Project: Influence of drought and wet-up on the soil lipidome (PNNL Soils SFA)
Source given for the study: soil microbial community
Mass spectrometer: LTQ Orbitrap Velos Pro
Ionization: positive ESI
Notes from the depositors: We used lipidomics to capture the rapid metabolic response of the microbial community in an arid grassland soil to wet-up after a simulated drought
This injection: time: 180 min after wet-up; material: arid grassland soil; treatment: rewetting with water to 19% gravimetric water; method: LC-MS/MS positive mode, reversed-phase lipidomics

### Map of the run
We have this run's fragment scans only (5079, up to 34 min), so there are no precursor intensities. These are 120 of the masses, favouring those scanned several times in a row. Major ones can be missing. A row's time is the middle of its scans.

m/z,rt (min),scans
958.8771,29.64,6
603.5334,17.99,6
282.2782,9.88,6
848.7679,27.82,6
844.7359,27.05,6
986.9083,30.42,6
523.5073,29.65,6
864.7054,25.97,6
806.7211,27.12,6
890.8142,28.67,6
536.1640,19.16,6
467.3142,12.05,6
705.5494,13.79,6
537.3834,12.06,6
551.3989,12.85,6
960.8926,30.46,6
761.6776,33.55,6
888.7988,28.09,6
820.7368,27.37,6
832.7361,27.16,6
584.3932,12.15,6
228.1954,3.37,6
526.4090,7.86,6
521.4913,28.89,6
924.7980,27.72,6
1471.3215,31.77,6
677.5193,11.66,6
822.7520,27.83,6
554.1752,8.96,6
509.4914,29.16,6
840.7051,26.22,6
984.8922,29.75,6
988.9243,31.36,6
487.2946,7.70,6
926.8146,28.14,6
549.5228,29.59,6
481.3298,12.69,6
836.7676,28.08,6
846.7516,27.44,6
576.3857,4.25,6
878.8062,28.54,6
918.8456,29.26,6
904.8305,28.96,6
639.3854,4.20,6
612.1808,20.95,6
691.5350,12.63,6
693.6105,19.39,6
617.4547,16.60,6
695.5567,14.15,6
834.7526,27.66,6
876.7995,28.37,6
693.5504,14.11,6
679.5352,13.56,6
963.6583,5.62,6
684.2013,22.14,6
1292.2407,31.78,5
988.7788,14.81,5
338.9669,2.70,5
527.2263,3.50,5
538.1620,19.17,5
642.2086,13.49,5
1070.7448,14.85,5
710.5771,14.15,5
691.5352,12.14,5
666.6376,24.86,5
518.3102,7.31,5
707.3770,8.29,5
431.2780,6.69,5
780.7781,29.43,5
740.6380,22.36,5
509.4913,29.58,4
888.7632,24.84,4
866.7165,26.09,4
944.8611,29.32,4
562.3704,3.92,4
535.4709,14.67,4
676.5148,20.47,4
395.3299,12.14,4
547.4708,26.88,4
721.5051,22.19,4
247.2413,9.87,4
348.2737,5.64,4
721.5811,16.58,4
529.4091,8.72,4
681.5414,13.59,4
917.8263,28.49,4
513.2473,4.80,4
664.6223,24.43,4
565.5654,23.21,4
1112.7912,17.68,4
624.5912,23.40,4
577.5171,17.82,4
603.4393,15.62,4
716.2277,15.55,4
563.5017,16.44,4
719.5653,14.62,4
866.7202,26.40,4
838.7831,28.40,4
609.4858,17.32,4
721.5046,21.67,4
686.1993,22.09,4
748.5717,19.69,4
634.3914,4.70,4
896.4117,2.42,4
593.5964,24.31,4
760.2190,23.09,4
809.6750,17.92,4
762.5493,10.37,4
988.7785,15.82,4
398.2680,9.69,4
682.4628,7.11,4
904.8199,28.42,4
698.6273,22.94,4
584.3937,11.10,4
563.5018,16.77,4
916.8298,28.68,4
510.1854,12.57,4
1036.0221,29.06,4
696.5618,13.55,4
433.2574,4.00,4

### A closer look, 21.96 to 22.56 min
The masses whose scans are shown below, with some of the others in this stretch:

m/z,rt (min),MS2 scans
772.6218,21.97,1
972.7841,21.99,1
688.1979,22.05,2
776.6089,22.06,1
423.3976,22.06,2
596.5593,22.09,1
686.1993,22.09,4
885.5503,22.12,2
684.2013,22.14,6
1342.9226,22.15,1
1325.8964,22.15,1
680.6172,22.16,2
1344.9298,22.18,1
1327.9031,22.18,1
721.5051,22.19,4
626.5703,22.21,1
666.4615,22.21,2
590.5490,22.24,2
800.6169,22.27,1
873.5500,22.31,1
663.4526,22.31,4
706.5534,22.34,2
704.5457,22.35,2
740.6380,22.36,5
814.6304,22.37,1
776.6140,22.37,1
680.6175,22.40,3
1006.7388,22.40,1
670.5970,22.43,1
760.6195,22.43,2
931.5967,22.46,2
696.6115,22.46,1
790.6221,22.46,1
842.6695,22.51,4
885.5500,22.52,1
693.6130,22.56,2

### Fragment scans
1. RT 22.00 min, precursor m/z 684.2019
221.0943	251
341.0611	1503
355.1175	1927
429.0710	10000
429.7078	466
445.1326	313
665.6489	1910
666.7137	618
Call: Likely siloxane background ion. This scan alone may not settle the call.

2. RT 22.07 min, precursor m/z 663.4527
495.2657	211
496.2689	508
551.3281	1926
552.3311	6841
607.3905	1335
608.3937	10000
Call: Likely formula C42H63O4P ([M+H]+, ion C42H64O4P+).

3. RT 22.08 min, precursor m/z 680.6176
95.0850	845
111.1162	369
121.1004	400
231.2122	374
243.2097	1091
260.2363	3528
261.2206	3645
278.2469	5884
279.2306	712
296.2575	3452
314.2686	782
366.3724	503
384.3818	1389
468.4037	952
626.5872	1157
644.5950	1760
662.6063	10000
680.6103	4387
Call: Likely formula C42H81NO5 ([M+H]+, ion C42H82NO5+).
Peak assignments:
- 95.0850: C7H11+
- 121.1004: C9H13+
- 243.2097: C18H27+
- 260.2363: C18H30N+
- 261.2206: C18H29O+
- 278.2469: C18H32NO+
- 279.2306: C18H31O2+
- 296.2575: C18H34NO2+
- 314.2686: C18H36NO3+
- 366.3724: C24H48NO+
- 384.3818: C24H50NO2+
- 468.4037: C28H54NO4+
- 626.5872: C42H76NO2+
- 644.5950: C42H78NO3+
- 662.6063: C42H80NO4+
- 680.6103: C42H82NO5+ (precursor)

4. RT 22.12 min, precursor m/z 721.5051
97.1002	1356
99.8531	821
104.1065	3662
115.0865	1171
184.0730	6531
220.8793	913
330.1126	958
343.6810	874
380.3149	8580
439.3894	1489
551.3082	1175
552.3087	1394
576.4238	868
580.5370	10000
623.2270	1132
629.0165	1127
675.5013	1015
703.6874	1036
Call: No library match. Formula: undetermined. Mass differences fit CH2O2 to 675.5013. By mass alone: 115.0865 C5H11N2O+, 104.1065 C5H14NO+. Commonly read as 104.1065 (choline), though other structures fit.

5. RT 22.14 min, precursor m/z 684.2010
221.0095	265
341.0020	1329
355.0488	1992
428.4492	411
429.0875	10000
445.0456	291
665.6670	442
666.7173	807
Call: Likely siloxane background ion. This scan alone may not settle the call.

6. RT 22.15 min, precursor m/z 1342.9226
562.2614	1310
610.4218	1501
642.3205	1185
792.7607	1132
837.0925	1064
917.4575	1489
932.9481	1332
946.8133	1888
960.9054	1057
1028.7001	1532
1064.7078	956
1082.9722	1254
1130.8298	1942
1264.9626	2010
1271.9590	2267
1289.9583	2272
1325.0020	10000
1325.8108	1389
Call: Composition C84H130NO8P2+; not identified further. Another ion of the same compound would help confirm this.

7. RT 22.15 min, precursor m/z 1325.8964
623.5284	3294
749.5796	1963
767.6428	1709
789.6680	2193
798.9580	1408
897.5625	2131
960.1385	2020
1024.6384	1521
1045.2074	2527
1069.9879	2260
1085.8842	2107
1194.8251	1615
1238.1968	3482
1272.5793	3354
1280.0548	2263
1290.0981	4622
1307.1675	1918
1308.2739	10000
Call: Tentative composition C84H127O8P2+. Another ion of the same compound would help confirm this. Some main peaks are unassigned, so the spectrum may be mixed.

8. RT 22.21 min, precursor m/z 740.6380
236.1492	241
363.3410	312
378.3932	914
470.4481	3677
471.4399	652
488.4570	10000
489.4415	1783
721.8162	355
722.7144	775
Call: Tentative composition C44H86NO7+. This scan alone may not settle the call.
Peak assignments:
- 471.4399: C29H59O4+
- 488.4570: C33H60O2+•

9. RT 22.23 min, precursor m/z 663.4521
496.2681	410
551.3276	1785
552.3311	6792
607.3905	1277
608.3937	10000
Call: Likely formula C42H63O4P ([M+H]+, ion C42H64O4P+).

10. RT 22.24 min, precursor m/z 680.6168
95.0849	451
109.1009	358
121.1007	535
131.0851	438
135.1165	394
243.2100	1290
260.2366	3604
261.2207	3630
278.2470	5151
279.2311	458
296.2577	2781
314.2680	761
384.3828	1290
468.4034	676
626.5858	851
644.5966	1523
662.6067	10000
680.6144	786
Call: Likely formula C42H81NO5 ([M+H]+, ion C42H82NO5+).
Peak assignments:
- 95.0849: C7H11+
- 121.1007: C9H13+
- 131.0851: C10H11+
- 243.2100: C18H27+
- 260.2366: C18H30N+
- 261.2207: C18H29O+
- 278.2470: C18H32NO+
- 279.2311: C18H31O2+
- 296.2577: C18H34NO2+
- 314.2680: C18H36NO3+
- 384.3828: C24H50NO2+
- 468.4034: C28H54NO4+
- 626.5858: C42H76NO2+
- 644.5966: C42H78NO3+
- 662.6067: C42H80NO4+
- 680.6144: C42H82NO5+ (precursor)

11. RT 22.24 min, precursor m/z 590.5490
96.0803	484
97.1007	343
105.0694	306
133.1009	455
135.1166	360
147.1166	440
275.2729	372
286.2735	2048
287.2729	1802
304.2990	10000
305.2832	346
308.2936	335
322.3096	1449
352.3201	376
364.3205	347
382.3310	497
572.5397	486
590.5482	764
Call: Composition C38H72NO3+; not identified further. Likely class: Sphingolipids.
Peak assignments:
- 96.0803: C6H10N+
- 133.1009: C10H13+
- 147.1166: C11H15+
- 286.2735: C17H36NO2+
- 287.2729: C21H35+
- 304.2990: C21H38N+
- 322.3096: C21H40NO+
- 382.3310: C23H44NO3+
- 572.5397: C38H70NO2+
- 590.5482: C38H72NO3+ (precursor)

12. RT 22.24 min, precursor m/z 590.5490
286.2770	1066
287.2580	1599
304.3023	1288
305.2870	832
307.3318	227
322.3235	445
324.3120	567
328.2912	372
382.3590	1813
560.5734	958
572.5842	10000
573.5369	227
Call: Composition C38H72NO3+; not identified further. This scan alone may not settle the call. Some main peaks are unassigned, so the spectrum may be mixed.

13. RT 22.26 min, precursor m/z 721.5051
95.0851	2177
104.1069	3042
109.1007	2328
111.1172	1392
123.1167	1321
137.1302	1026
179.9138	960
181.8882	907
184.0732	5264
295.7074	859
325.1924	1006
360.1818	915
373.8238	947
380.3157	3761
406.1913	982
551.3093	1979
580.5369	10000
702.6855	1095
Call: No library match. Formula: undetermined. By mass alone: 123.1167 C9H15+, 111.1172 C8H15+, 109.1007 C8H13+, 104.1069 C5H14NO+, 95.0851 C7H11+. Commonly read as 104.1069 (choline), though other structures fit.

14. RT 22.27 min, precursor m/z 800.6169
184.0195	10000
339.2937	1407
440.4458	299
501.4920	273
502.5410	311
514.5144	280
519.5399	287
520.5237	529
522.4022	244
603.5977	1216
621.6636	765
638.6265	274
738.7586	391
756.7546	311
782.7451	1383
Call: Tentative composition C45H87NO8P+. This scan alone may not settle the call. Some main peaks are unassigned, so the spectrum may be mixed.

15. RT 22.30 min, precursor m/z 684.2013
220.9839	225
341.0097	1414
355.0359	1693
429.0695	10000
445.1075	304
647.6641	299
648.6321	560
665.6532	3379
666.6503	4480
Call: Likely siloxane background ion. This scan alone may not settle the call.

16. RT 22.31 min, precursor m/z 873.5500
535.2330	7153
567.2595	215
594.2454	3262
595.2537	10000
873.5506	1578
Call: Likely formula C54H72N4O6 ([M+H]+, ion C54H73N4O6+). Likely class: Tetrapyrroles and derivatives.
Peak assignments:
- 535.2330: C32H31N4O4+
- 594.2454: C34H34N4O6+•
- 595.2537: C34H35N4O6+
- 873.5506: C54H73N4O6+ (precursor)

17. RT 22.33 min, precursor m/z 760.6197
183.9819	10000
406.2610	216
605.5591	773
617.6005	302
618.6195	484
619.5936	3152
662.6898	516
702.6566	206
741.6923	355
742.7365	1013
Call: Tentative composition C43H87NO7P+. Some main peaks are unassigned, so the spectrum may be mixed.

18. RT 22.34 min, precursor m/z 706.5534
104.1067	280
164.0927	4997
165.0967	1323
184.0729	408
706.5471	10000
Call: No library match. Formula: undetermined. By mass alone: 164.0927 C7H10N5+, 104.1067 C5H14NO+.

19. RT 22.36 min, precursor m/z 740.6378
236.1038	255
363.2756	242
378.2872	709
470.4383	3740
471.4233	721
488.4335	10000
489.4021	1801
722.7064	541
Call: Composition C44H86NO7+; not identified further. This scan alone may not settle the call.

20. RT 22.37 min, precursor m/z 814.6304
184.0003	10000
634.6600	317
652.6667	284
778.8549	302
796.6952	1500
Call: A weak lead: PC 38:2, C46H88NO8P, [M+H]+. This scan alone may not settle the call.
Peak assignments:
- 184.0003: C3H7NO6P+

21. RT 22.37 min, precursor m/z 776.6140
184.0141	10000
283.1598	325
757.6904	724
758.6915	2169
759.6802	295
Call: Tentative composition C43H87NO8P+. This scan alone may not settle the call.

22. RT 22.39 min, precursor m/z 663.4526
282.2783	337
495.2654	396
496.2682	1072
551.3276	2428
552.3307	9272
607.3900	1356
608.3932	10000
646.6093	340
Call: Likely formula C42H63O4P ([M+H]+, ion C42H64O4P+).

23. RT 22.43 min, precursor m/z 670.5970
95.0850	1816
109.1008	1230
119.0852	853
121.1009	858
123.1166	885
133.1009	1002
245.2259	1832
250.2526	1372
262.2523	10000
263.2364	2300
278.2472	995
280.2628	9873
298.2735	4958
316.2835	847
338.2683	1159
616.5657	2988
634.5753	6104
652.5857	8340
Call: A weak lead: Cer 40:1;O5, C40H79NO6, [M+H]+.
Peak assignments:
- 95.0850: C7H11+
- 109.1008: C8H13+
- 119.0852: C9H11+
- 121.1009: C9H13+
- 123.1166: C9H15+
- 133.1009: C10H13+
- 245.2259: C18H29+
- 250.2526: C17H32N+
- 262.2523: C18H32N+
- 263.2364: C18H31O+
- 278.2472: C18H32NO+
- 280.2628: C18H34NO+
- 298.2735: C18H36NO2+
- 316.2835: C18H38NO3+
- 338.2683: C20H36NO3+
- 616.5657: C40H74NO3+
- 634.5753: C40H76NO4+
- 652.5857: C40H78NO5+

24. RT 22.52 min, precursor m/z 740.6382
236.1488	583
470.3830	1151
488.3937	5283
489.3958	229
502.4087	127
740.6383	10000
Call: Lipid: DGTS 34:0 (C44H85NO7, [M+H]+).
Peak assignments:
- 236.1488: C10H22NO5+
- 470.3830: C27H52NO5+
- 488.3937: C27H54NO6+
- 740.6383: C44H86NO7+ (precursor)

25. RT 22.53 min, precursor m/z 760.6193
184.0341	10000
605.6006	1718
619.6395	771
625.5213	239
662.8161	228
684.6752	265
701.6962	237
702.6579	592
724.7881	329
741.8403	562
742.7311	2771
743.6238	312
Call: Tentative composition C43H87NO7P+. This scan alone may not settle the call. Some main peaks are unassigned, so the spectrum may be mixed.

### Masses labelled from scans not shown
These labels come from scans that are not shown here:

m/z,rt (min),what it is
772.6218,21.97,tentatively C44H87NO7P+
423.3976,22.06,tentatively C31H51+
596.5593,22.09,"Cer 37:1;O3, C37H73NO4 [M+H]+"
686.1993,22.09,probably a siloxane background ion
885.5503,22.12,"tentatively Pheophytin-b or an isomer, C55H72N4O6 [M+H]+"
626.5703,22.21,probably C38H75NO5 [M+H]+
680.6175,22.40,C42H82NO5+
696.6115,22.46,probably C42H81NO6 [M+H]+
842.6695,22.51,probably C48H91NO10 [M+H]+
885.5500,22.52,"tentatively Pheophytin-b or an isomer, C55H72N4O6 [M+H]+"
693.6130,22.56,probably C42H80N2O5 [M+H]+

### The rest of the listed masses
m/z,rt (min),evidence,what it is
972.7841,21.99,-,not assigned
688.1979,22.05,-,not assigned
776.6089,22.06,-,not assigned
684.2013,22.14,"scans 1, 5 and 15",probably a siloxane background ion
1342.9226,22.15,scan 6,probably C84H130NO8P2+
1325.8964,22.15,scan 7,tentatively C84H127O8P2+ (the spectrum may be mixed)
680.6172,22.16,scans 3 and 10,probably C42H81NO5 [M+H]+
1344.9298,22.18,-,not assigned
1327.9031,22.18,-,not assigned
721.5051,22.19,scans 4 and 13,not assigned
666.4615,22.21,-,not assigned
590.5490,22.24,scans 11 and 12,C38H72NO3+
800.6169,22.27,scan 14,tentatively C45H87NO8P+ (the spectrum may be mixed)
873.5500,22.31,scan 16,probably C54H72N4O6 [M+H]+
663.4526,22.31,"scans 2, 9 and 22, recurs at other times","probably C42H63O4P [M+H]+ (perhaps background, or a peak's tail)"
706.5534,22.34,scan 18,not assigned
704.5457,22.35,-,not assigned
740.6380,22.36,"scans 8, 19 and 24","DGTS 34:0, C44H85NO7 [M+H]+"
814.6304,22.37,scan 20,"tentatively PC 38:2, C46H88NO8P [M+H]+"
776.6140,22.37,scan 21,tentatively C43H87NO8P+
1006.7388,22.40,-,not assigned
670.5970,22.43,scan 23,"tentatively Cer 40:1;O5, C40H79NO6 [M+H]+"
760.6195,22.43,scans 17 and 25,tentatively C43H87NO7P+ (the spectrum may be mixed)
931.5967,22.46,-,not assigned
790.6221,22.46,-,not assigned